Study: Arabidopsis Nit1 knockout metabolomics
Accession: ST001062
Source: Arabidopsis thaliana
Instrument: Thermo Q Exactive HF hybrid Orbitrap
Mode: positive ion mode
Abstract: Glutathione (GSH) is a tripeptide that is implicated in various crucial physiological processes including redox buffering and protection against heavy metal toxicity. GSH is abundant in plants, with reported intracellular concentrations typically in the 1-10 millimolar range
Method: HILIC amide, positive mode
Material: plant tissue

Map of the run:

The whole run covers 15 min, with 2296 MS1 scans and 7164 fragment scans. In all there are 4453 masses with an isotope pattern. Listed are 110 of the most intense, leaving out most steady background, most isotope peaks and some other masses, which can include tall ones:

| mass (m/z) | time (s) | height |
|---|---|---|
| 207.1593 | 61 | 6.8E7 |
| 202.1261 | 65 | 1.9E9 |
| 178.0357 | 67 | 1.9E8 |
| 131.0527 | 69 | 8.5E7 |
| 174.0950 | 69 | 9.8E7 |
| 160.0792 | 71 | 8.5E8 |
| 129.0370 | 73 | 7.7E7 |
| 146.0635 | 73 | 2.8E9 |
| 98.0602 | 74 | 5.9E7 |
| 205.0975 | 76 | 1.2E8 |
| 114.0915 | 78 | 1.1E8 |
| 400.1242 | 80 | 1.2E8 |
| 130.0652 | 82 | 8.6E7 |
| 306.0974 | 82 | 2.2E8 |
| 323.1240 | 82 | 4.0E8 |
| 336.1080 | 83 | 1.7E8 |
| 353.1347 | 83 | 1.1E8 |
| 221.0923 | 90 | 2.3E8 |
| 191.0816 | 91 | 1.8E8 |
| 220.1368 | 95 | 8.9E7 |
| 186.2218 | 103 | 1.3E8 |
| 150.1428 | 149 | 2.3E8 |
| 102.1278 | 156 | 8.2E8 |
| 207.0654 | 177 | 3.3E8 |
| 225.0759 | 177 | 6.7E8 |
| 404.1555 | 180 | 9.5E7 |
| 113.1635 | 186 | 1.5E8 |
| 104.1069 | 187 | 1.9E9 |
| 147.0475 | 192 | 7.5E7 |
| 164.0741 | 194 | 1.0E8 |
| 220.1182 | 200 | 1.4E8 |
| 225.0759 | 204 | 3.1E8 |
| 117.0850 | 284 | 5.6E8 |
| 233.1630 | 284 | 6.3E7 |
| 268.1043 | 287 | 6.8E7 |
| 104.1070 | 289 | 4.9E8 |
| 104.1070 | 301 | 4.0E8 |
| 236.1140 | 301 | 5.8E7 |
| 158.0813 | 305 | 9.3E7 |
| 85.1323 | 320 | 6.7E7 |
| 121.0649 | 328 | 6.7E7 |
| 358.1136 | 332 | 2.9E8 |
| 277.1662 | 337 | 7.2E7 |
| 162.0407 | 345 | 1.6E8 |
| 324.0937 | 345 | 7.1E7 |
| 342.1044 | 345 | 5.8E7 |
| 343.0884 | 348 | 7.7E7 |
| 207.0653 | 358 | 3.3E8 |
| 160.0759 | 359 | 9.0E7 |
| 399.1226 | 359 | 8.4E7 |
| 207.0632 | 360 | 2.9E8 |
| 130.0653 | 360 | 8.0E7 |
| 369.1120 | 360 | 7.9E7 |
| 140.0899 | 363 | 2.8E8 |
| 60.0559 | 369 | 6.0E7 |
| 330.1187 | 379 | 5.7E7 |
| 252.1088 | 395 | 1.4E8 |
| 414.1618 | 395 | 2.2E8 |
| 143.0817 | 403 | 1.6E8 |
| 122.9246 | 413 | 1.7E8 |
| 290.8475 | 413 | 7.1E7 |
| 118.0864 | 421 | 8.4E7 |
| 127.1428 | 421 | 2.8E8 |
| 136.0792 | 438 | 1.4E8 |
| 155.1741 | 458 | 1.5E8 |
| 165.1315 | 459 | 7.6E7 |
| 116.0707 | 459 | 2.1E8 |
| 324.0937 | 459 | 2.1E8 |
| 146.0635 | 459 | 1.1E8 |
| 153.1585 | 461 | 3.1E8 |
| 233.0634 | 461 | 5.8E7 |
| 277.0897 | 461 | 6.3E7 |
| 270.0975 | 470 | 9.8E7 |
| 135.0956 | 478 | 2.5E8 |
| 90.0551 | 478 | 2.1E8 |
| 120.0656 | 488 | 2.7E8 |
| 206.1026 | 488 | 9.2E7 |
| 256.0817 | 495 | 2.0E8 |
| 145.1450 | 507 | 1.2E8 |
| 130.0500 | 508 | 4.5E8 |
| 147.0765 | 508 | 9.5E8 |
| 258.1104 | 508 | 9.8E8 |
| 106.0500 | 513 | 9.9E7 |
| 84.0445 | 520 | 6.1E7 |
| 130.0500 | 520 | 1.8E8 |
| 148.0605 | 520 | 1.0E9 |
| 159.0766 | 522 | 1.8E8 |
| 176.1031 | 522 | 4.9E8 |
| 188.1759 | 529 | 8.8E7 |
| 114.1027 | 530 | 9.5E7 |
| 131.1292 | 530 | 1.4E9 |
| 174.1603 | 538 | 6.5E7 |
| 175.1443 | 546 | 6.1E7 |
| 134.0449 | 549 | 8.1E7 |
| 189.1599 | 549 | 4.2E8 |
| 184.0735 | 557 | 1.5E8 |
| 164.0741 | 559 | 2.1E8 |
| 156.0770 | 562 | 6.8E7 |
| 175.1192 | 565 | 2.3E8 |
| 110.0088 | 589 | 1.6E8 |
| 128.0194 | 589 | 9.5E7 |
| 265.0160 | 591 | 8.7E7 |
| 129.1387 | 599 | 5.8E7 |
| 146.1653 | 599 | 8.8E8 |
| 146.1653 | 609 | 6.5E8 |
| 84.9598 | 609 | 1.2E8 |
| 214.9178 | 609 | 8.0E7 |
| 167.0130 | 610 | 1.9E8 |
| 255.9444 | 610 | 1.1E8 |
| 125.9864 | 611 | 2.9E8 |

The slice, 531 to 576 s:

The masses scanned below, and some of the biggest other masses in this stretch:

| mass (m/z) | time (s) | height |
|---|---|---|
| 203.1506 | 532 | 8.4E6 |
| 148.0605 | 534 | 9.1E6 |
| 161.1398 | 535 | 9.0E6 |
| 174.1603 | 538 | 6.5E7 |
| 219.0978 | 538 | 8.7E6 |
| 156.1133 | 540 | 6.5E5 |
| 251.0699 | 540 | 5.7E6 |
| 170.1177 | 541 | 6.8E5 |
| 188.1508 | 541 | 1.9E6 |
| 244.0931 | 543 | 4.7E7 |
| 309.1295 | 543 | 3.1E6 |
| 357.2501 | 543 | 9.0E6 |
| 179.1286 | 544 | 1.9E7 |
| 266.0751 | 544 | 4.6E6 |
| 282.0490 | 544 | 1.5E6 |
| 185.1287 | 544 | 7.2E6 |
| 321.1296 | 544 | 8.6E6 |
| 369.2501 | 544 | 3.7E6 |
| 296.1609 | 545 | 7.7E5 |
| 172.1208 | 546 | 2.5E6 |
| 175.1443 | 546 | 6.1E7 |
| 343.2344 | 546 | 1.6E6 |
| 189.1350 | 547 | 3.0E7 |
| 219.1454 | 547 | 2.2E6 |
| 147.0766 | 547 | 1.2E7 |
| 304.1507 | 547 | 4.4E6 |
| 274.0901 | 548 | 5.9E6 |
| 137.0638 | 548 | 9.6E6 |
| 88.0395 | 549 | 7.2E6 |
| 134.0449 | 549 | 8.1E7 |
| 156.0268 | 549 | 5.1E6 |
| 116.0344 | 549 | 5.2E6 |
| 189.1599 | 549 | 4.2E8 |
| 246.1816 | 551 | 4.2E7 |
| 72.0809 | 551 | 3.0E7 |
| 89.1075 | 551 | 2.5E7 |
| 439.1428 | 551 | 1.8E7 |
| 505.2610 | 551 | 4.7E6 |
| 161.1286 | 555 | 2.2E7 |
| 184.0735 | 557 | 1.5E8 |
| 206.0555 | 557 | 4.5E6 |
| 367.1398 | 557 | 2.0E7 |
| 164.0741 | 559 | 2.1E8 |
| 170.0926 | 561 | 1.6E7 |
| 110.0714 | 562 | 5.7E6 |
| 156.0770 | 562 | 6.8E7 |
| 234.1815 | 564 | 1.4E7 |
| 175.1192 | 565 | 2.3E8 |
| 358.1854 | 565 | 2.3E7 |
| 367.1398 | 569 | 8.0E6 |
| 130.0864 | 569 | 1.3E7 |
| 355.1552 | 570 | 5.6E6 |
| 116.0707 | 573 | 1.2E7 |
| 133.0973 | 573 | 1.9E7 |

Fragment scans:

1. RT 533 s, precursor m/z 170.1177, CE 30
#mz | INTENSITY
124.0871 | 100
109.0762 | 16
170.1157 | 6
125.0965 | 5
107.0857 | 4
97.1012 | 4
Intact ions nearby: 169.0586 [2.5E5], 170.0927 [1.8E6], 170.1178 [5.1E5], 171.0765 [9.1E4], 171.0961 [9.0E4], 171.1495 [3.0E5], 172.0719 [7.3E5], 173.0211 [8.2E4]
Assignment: Best ion formula, uncertain: C9H16NO2+. The spectrum may be mixed.

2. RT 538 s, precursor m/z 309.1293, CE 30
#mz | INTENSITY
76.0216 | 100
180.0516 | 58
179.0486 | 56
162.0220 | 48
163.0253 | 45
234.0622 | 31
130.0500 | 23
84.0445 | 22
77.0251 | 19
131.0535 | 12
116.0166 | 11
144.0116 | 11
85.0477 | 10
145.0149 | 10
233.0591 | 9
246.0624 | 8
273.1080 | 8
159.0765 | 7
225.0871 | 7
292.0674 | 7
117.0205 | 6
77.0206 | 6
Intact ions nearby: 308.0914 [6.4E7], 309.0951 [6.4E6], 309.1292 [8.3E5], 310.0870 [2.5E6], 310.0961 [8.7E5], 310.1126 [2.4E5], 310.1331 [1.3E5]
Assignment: Ion formula C11H21N2O8+; adduct and structure open. The spectrum may be mixed.

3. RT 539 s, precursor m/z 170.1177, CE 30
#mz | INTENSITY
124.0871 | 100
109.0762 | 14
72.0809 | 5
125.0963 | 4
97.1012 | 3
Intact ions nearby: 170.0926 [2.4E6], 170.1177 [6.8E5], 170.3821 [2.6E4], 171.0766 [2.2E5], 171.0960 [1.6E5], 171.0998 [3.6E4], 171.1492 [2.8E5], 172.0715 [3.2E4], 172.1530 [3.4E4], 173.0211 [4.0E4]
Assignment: Best ion formula, uncertain: C9H16NO2+. The spectrum may be mixed.

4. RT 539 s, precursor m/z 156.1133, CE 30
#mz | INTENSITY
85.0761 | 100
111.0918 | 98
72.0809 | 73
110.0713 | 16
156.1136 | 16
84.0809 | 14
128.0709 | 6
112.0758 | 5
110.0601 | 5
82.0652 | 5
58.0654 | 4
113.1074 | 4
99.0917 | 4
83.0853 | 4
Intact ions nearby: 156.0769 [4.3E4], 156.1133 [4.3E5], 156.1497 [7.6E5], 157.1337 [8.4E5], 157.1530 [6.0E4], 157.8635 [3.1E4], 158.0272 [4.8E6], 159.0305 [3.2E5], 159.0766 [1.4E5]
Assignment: Ion C7H14N3O+, likely [M+H]+ of C7H13N3O; structure open. Confidence 0.70. Class: Carboxylic acids and derivatives. The spectrum may be mixed.
Peak formulas, by exact mass: 156.1136 C7H14N3O+ (precursor); 113.1074 C6H13N2+ (HNCO lost); 112.0758 C6H10NO+ (CH4N2 lost); 111.0918 C6H11N2+ (CH3NO lost); 110.0713 C5H8N3+ (C2H6O lost); 110.0601 C6H8NO+ (CH6N2 lost); 85.0761 C4H9N2+ (C3H5NO lost); 84.0809 C5H10N+ (C2H4N2O lost); 82.0652 C5H8N+ (C2H6N2O lost); 72.0809 C4H10N+ (C3H4N2O lost); 58.0654 C3H8N+ (C4H6N2O lost)

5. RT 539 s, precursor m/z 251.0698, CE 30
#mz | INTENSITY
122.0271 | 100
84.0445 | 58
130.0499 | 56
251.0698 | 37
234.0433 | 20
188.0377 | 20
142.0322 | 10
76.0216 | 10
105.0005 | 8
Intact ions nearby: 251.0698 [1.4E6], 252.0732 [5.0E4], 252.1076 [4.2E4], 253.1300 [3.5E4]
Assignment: Putatively gamma-Glutamylcysteine (C8H14N2O5S, [M+H]+): NC(CCC(=O)NC(CS)C(=O)O)C(=O)O Regioisomers cannot be ruled out by MS2. (Organic acids and derivatives > Carboxylic acids and derivatives).
Peak formulas, by exact mass: 251.0698 C8H15N2O5S+ (precursor); 234.0433 C8H12NO5S+ (NH3 lost); 188.0377 C7H10NO3S+ (CH5NO2 lost); 142.0322 C6H8NOS+ (C2H7NO4 lost); 130.0499 C5H8NO3+ (*C(=O)CCC(N)C(=O)O); 122.0271 C3H8NO2S+ (C5H7NO3 lost); 105.0005 C3H5O2S+ (C5H10N2O3 lost); 84.0445 C4H6NO+ (C4H9NO4S lost); 76.0216 C2H6NS+ (C6H9NO5 lost)

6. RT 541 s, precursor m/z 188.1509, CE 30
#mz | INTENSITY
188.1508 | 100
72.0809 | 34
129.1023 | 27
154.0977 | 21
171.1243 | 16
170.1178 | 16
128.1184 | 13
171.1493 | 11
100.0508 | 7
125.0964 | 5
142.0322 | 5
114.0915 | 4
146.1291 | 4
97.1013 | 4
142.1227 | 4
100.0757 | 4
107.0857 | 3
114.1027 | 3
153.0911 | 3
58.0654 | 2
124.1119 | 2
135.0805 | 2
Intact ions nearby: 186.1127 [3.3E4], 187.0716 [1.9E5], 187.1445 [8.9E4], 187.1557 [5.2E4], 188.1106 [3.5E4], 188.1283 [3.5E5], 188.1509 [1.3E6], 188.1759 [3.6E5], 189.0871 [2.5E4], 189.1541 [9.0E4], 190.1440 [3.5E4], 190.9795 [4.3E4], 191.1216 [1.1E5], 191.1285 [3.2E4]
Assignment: Ion C7H18N5O+, likely [M+H]+ of C7H17N5O; structure open. Confidence 0.99. Class: Carboxylic acids and derivatives.
Peak formulas, by exact mass: 188.1508 C7H18N5O+ (precursor); 171.1243 C7H15N4O+ (NH3 lost); 146.1291 C6H16N3O+ (CH2N2 lost); 129.1023 C6H13N2O+ (CH5N3 lost); 128.1184 C6H14N3+ (CH4N2O lost); 114.1027 C5H12N3+ (C2H6N2O lost); 100.0757 C5H10NO+ (C2H8N4 lost); 100.0508 C3H6N3O+ (C4H12N2 lost); 72.0809 C4H10N+ (C3H8N4O lost); 58.0654 C3H8N+ (C4H10N4O lost)
Candidates for C7H17N5O [M+H]+, with the chance of each: N=C(N)NCCCCNC(=O)CN (in silico) 0.07; N=C(N)NCC(=O)NCCCCN (in silico) 0.05; none of these 0.88

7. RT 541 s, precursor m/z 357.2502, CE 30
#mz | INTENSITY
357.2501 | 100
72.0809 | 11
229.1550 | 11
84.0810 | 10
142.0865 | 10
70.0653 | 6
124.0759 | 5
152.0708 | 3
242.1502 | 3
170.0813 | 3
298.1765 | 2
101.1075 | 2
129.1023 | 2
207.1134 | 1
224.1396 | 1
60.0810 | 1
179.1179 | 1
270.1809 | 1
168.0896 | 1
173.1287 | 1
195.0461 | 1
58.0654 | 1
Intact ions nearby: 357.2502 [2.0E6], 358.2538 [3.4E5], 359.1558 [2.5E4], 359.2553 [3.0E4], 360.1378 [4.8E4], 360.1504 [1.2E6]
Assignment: Ion C17H33N4O4+, likely [M+H]+ of C17H32N4O4; structure open. The call may need more than this one scan. Confidence 0.70.
Peak formulas, by exact mass: 357.2501 C17H33N4O4+ (precursor); 298.1765 C14H24N3O4+ (C3H9N lost); 270.1809 C13H24N3O3+ (C4H9NO lost); 242.1502 C11H20N3O3+ (C6H13NO lost); 229.1550 C11H21N2O3+ (C6H12N2O lost); 224.1396 C11H18N3O2+ (C6H15NO2 lost); 179.1179 C10H15N2O+ (C7H18N2O3 lost); 173.1287 C8H17N2O2+ (C9H16N2O2 lost); 170.0813 C8H12NO3+ (C9H21N3O lost); 152.0708 C8H10NO2+; 142.0865 C7H12NO2+; 129.1023 C6H13N2O+; 124.0759 C7H10NO+; 101.1075 C5H13N2+; 84.0810 C5H10N+; 72.0809 C4H10N+; 70.0653 C4H8N+; 60.0810 C3H10N+; 58.0654 C3H8N+

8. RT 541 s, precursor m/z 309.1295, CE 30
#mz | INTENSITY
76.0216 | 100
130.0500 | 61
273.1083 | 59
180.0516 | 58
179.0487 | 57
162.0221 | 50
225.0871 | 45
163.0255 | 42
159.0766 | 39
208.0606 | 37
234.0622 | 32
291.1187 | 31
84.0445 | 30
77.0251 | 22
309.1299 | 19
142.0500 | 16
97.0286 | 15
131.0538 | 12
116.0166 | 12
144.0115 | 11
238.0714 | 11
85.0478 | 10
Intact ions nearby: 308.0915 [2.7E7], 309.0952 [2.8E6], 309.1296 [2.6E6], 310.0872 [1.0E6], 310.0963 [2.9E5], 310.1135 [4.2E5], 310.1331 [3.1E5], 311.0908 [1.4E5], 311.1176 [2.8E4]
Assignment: Ion formula C11H21N2O8+; adduct and structure open. The spectrum may be mixed.

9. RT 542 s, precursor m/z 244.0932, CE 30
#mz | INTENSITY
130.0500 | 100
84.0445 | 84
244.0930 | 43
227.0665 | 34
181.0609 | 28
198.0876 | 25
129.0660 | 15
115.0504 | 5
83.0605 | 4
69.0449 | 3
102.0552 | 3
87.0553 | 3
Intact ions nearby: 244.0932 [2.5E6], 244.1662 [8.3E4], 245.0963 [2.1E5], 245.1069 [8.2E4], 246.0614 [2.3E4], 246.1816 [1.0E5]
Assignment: Likely gamma-Glutamyl-beta-cyanoalanine, N#CCC(NC(=O)CCC(N)C(=O)O)C(=O)O (C9H13N3O5, [M+H]+). Confidence 0.74. Class: Carboxylic acids and derivatives.
Peak formulas, by exact mass: 244.0930 C9H14N3O5+ (precursor); 227.0665 C9H11N2O5+ (NH3 lost); 198.0876 C8H12N3O3+ (CH2O2 lost); 181.0609 C8H9N2O3+ (CH5NO2 lost); 130.0500 C5H8NO3+ (*C(=O)CCC(N)C(=O)O); 129.0660 C5H9N2O2+ (C4H5NO3 lost); 115.0504 C4H7N2O2+ (*NC(CC#N)C(=O)O); 84.0445 C4H6NO+ (C5H8N2O4 lost)
Candidates for C9H13N3O5 [M+H]+, with the chance of each: gamma-Glutamyl-beta-cyanoalanine, N#CCC(NC(=O)CCC(N)C(=O)O)C(=O)O 0.74; none of these 0.26

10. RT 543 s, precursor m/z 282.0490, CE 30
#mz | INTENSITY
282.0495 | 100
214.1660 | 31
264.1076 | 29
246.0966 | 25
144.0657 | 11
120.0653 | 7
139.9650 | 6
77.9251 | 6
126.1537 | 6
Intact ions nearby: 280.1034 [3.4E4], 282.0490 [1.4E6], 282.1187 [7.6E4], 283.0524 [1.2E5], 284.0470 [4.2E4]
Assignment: Comes out with scan 9, and together they fit one molecule, C9H13N3O5, as [M+H]+ there and [M+K]+ here. The ion is then C9H13KN3O5+.

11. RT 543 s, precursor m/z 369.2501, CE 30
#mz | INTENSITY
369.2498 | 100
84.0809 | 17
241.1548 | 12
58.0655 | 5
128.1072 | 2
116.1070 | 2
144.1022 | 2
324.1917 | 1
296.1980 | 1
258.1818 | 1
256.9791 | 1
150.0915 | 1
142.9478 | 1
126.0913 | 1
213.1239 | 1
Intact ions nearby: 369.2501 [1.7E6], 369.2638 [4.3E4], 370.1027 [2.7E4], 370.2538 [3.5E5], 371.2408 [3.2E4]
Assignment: Best ion formula, uncertain: C18H33N4O4+. Confidence 0.81.
Peak formulas, by exact mass: 369.2498 C18H33N4O4+ (precursor); 324.1917 C16H26N3O4+ (C2H7N lost); 296.1980 C15H26N3O3+ (C3H7NO lost); 258.1818 C12H24N3O3+ (C6H9NO lost); 241.1548 C12H21N2O3+ (C6H12N2O lost); 150.0915 C9H12NO+; 144.1022 C7H14NO2+; 128.1072 C7H14NO+; 116.1070 C6H14NO+; 84.0809 C5H10N+; 58.0655 C3H8N+

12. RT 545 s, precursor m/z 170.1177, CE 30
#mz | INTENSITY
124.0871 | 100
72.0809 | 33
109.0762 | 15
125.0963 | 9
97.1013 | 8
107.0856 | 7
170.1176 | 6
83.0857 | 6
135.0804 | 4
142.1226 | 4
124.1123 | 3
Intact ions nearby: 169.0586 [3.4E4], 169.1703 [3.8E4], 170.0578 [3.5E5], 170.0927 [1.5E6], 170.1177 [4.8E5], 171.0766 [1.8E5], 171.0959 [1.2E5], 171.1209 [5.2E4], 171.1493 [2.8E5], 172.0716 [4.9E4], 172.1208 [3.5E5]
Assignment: Best ion formula, uncertain: C9H16NO2+. The spectrum may be mixed.

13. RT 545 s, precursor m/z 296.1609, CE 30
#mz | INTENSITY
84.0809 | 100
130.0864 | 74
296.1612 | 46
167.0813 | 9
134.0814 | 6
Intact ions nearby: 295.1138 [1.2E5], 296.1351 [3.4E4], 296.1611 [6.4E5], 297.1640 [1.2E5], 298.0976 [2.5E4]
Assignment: Best ion formula, uncertain: C14H22N3O4+. Confidence 0.65.
Peak formulas, by exact mass: 296.1612 C14H22N3O4+ (precursor); 167.0813 C8H11N2O2+ (C6H11NO2 lost); 134.0814 C5H12NO3+ (C9H10N2O lost); 130.0864 C6H12NO2+ (C8H10N2O2 lost); 84.0809 C5H10N+

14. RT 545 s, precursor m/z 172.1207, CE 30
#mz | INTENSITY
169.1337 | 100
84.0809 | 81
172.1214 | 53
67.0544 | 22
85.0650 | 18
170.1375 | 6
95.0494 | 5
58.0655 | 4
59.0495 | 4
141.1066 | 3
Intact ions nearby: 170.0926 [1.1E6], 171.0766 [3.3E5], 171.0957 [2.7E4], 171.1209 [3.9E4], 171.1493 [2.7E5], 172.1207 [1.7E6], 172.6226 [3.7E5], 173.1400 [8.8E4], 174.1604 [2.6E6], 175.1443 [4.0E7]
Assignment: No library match. Formula: undetermined.

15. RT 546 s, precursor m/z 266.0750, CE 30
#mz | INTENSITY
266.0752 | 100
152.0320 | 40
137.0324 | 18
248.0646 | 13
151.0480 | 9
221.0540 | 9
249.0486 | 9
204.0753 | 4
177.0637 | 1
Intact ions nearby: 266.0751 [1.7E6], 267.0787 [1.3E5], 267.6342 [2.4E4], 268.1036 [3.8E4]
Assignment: Appears at about the same time as scan 9, and the two masses fit one molecule, C9H13N3O5, as [M+H]+ there and [M+Na]+ here. Likely gamma-Glutamyl-beta-cyanoalanine, N#CCC(NC(=O)CCC(N)C(=O)O)C(=O)O (C9H13N3O5, [M+Na]+). Confidence 0.80. Class: Carboxylic acids and derivatives.
Peak formulas, by exact mass: 266.0752 C9H13N3NaO5+ (precursor); 249.0486 C9H10N2NaO5+ (NH3 lost); 248.0646 C9H11N3NaO4+ (H2O lost); 221.0540 C8H10N2NaO4+ (CH3NO lost); 204.0753 C8H11N3NaO2+ (CH2O3 lost); 152.0320 C5H7NNaO3+ (C4H6N2O2 lost); 151.0480 C5H8N2NaO2+ (C4H5NO3 lost); 137.0324 C4H6N2NaO2+ (C5H7NO3 lost)
Candidates for C9H13N3O5 [M+Na]+, with the chance of each: gamma-Glutamyl-beta-cyanoalanine, N#CCC(NC(=O)CCC(N)C(=O)O)C(=O)O 0.80; none of these 0.20

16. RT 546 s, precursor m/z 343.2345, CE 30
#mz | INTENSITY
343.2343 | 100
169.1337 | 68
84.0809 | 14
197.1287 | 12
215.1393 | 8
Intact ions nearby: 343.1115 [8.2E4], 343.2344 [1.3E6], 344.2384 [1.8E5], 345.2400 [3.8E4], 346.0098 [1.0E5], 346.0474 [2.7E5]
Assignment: Ion C16H31N4O4+, likely [M+H]+ of C16H30N4O4; structure open. Confidence 0.76.
Peak formulas, by exact mass: 343.2343 C16H31N4O4+ (precursor); 215.1393 C10H19N2O3+ (C6H12N2O lost); 197.1287 C10H17N2O2+ (C6H14N2O2 lost); 169.1337 C9H17N2O+ (C7H14N2O3 lost); 84.0809 C5H10N+

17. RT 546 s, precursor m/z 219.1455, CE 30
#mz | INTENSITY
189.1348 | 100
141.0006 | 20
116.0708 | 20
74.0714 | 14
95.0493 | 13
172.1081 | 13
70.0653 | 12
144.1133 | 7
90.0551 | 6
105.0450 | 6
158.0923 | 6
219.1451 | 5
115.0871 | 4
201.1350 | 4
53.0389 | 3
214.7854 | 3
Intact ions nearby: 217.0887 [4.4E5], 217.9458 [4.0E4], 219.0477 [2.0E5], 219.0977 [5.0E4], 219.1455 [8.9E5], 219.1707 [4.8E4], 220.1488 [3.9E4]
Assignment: Ion C8H19N4O3+, likely [M+H]+ of C8H18N4O3; structure open. Confidence 0.99. Class: Carboxylic acids and derivatives.
Peak formulas, by exact mass: 219.1451 C8H19N4O3+ (precursor); 201.1350 C8H17N4O2+ (H2O lost); 189.1348 C7H17N4O2+ (CH2O lost); 172.1081 C7H14N3O2+ (CH5NO lost); 158.0923 C6H12N3O2+ (C2H7NO lost); 144.1133 C6H14N3O+ (C2H5NO2 lost); 116.0708 C5H10NO2+ (C3H9N3O lost); 115.0871 C5H11N2O+ (C3H8N2O2 lost); 105.0450 C6H5N2+; 95.0493 C6H7O+; 90.0551 C3H8NO2+ (C5H11N3O lost); 70.0653 C4H8N+ (C4H11N3O3 lost)

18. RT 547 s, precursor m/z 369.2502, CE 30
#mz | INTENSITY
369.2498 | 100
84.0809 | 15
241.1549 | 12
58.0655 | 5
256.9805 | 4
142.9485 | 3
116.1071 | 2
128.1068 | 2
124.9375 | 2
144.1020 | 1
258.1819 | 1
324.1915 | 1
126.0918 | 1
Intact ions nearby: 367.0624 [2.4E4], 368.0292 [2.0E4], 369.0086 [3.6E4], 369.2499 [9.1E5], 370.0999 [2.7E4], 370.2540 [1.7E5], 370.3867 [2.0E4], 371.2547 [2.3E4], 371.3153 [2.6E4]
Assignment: Best ion formula, uncertain: C18H33N4O4+. A better scan would help confirm this. Confidence 0.80.
Peak formulas, by exact mass: 369.2498 C18H33N4O4+ (precursor); 324.1915 C16H26N3O4+ (C2H7N lost); 258.1819 C12H24N3O3+ (C6H9NO lost); 241.1549 C12H21N2O3+ (C6H12N2O lost); 144.1020 C7H14NO2+; 128.1068 C7H14NO+; 116.1071 C6H14NO+; 84.0809 C5H10N+; 58.0655 C3H8N+

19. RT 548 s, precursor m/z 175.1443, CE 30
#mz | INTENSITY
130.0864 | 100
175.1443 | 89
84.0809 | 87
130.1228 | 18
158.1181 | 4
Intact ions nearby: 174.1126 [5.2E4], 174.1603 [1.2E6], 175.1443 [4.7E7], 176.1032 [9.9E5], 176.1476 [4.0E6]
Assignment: Ion C8H19N2O2+, likely [M+H]+ of C8H18N2O2; structure open. Confidence 0.81. Class: Carboxylic acids and derivatives.
Peak formulas, by exact mass: 175.1443 C8H19N2O2+ (precursor); 130.1228 C7H16NO+ (CH3NO lost); 130.0864 C6H12NO2+ (C2H7N lost); 84.0809 C5H10N+ (C3H9NO2 lost)
Candidates for C8H18N2O2 [M+H]+, with the chance of each: N6,N6-Dimethyllysine, CN(C)CCCCC(N)C(=O)O 0.38; 2-amino-6-(ethylamino)hexanoic acid, CCNCCCCC(N)C(=O)O 0.05; none of these 0.57

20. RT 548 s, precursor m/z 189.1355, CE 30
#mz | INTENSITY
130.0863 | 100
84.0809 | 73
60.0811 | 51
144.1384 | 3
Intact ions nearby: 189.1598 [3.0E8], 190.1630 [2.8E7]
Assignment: Ion formula C7H17N4O2+; adduct and structure open. Confidence 1.00. Class: Carboxylic acids and derivatives.
Peak formulas, by exact mass: 130.0863 C6H12NO2+ (CH5N3 lost); 84.0809 C5H10N+ (C2H7N3O2 lost); 60.0811 C3H10N+ (C4H7N3O2 lost)

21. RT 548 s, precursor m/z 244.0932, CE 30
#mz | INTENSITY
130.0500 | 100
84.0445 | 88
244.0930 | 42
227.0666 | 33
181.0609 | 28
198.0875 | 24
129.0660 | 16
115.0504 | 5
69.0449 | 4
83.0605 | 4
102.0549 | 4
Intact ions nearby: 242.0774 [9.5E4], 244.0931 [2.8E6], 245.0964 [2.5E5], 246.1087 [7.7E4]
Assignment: Likely gamma-Glutamyl-beta-cyanoalanine, N#CCC(NC(=O)CCC(N)C(=O)O)C(=O)O (C9H13N3O5, [M+H]+). Confidence 0.74. Class: Carboxylic acids and derivatives.
Peak formulas, by exact mass: 244.0930 C9H14N3O5+ (precursor); 227.0666 C9H11N2O5+ (NH3 lost); 198.0875 C8H12N3O3+ (CH2O2 lost); 181.0609 C8H9N2O3+ (CH5NO2 lost); 130.0500 C5H8NO3+ (*C(=O)CCC(N)C(=O)O); 129.0660 C5H9N2O2+ (C4H5NO3 lost); 115.0504 C4H7N2O2+ (*NC(CC#N)C(=O)O); 84.0445 C4H6NO+ (C5H8N2O4 lost)
Candidates for C9H13N3O5 [M+H]+, with the chance of each: gamma-Glutamyl-beta-cyanoalanine, N#CCC(NC(=O)CCC(N)C(=O)O)C(=O)O 0.74; none of these 0.26

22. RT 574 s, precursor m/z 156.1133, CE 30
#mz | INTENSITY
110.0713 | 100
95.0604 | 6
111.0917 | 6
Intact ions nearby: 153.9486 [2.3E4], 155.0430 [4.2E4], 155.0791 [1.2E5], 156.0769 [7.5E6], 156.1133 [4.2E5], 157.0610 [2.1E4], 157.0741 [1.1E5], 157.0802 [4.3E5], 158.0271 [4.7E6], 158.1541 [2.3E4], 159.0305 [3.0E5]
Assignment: Ion C7H14N3O+, likely [M+H]+ of C7H13N3O; structure open. Confidence 0.89. The spectrum may be mixed.
Peak formulas, by exact mass: 111.0917 C6H11N2+ (CH3NO lost); 110.0713 C5H8N3+ (C2H6O lost); 95.0604 C5H7N2+ (C2H7NO lost)

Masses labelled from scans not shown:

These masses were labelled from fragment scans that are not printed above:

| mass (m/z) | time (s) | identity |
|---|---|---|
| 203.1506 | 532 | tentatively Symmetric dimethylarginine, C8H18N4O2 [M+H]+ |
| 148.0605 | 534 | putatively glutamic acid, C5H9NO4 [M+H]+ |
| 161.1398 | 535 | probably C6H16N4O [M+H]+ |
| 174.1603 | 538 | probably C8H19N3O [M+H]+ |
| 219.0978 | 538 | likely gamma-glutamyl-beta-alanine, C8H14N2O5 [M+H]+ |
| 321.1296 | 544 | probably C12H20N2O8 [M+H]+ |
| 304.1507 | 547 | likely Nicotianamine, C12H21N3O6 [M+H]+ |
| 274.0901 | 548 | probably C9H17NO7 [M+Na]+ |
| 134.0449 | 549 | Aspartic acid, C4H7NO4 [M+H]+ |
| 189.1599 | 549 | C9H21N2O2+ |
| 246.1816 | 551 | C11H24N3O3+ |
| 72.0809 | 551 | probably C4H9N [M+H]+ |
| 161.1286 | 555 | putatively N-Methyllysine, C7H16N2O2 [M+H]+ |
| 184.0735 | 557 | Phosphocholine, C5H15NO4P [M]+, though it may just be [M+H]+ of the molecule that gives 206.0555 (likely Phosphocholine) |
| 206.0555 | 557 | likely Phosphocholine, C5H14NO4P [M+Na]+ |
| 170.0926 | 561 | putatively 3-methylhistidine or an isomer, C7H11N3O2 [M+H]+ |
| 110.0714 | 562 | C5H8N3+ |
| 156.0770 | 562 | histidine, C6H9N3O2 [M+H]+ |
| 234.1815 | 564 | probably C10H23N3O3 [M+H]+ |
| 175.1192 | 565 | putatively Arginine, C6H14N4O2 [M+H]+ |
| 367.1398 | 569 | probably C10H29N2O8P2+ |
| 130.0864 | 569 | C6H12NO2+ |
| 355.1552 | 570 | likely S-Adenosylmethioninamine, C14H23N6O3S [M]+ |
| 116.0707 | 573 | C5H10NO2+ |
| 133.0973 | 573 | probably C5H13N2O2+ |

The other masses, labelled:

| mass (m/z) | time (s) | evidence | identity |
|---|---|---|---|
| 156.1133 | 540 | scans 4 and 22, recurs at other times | probably C7H13N3O [M+H]+ (the spectrum may be mixed) (perhaps background, or a peak's tail) |
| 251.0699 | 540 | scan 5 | putatively gamma-Glutamylcysteine, C8H14N2O5S [M+H]+ |
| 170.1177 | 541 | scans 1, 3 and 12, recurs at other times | tentatively C9H16NO2+ (the spectrum may be mixed) (perhaps background, or a peak's tail) |
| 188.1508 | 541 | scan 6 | probably C7H17N5O [M+H]+ |
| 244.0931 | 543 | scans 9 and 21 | likely gamma-Glutamyl-beta-cyanoalanine, C9H13N3O5 [M+H]+ |
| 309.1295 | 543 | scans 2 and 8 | probably C11H21N2O8+ (the spectrum may be mixed) |
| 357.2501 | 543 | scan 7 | probably C17H32N4O4 [M+H]+ |
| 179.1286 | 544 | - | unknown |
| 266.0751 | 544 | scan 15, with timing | probably [M+Na]+ of the molecule that gives 244.0931 (likely gamma-Glutamyl-beta-cyanoalanine) |
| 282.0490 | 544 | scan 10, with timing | probably [M+K]+ of the molecule that gives 244.0931 (likely gamma-Glutamyl-beta-cyanoalanine) |
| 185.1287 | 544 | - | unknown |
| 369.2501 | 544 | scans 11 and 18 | tentatively C18H33N4O4+ |
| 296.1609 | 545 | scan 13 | tentatively C14H22N3O4+ |
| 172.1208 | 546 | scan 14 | unknown |
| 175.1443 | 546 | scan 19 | probably C8H18N2O2 [M+H]+ |
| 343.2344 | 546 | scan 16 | probably C16H30N4O4 [M+H]+ |
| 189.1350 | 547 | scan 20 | C7H17N4O2+ |
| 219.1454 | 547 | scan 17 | probably C8H18N4O3 [M+H]+ |
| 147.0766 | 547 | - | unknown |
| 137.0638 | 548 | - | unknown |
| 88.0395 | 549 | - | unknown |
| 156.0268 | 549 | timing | probably [M+Na]+ of the molecule that gives 134.0449 (Aspartic acid) |
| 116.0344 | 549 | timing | probably [M+H-H2O]+ of the molecule that gives 134.0449 (Aspartic acid) |
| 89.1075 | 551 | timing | probably [M+NH4]+ of the molecule that gives 72.0809 (C4H9N) |
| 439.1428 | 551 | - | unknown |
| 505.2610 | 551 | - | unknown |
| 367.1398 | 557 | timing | probably [2M+H]+ of the molecule that gives 206.0555 (likely Phosphocholine) |
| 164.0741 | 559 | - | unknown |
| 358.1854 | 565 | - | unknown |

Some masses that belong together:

- At 543 s, 3 masses probably come from one molecule, likely gamma-Glutamyl-beta-cyanoalanine (C9H13N3O5): 244.0931 [M+H]+, 266.0751 [M+Na]+ and 282.0490 [M+K]+.
- At 549 s, 3 masses probably come from one molecule, Aspartic acid (C4H7NO4): 134.0449 [M+H]+, 156.0268 [M+Na]+ and 116.0344 [M+H-H2O]+.
- At 551 s, 2 masses probably come from one molecule, C4H9N: 72.0809 [M+H]+ and 89.1075 [M+NH4]+.
- At 557 s, 2 masses probably come from one molecule, likely Phosphocholine (C5H14NO4P): 206.0555 [M+Na]+ and 367.1398 [2M+H]+.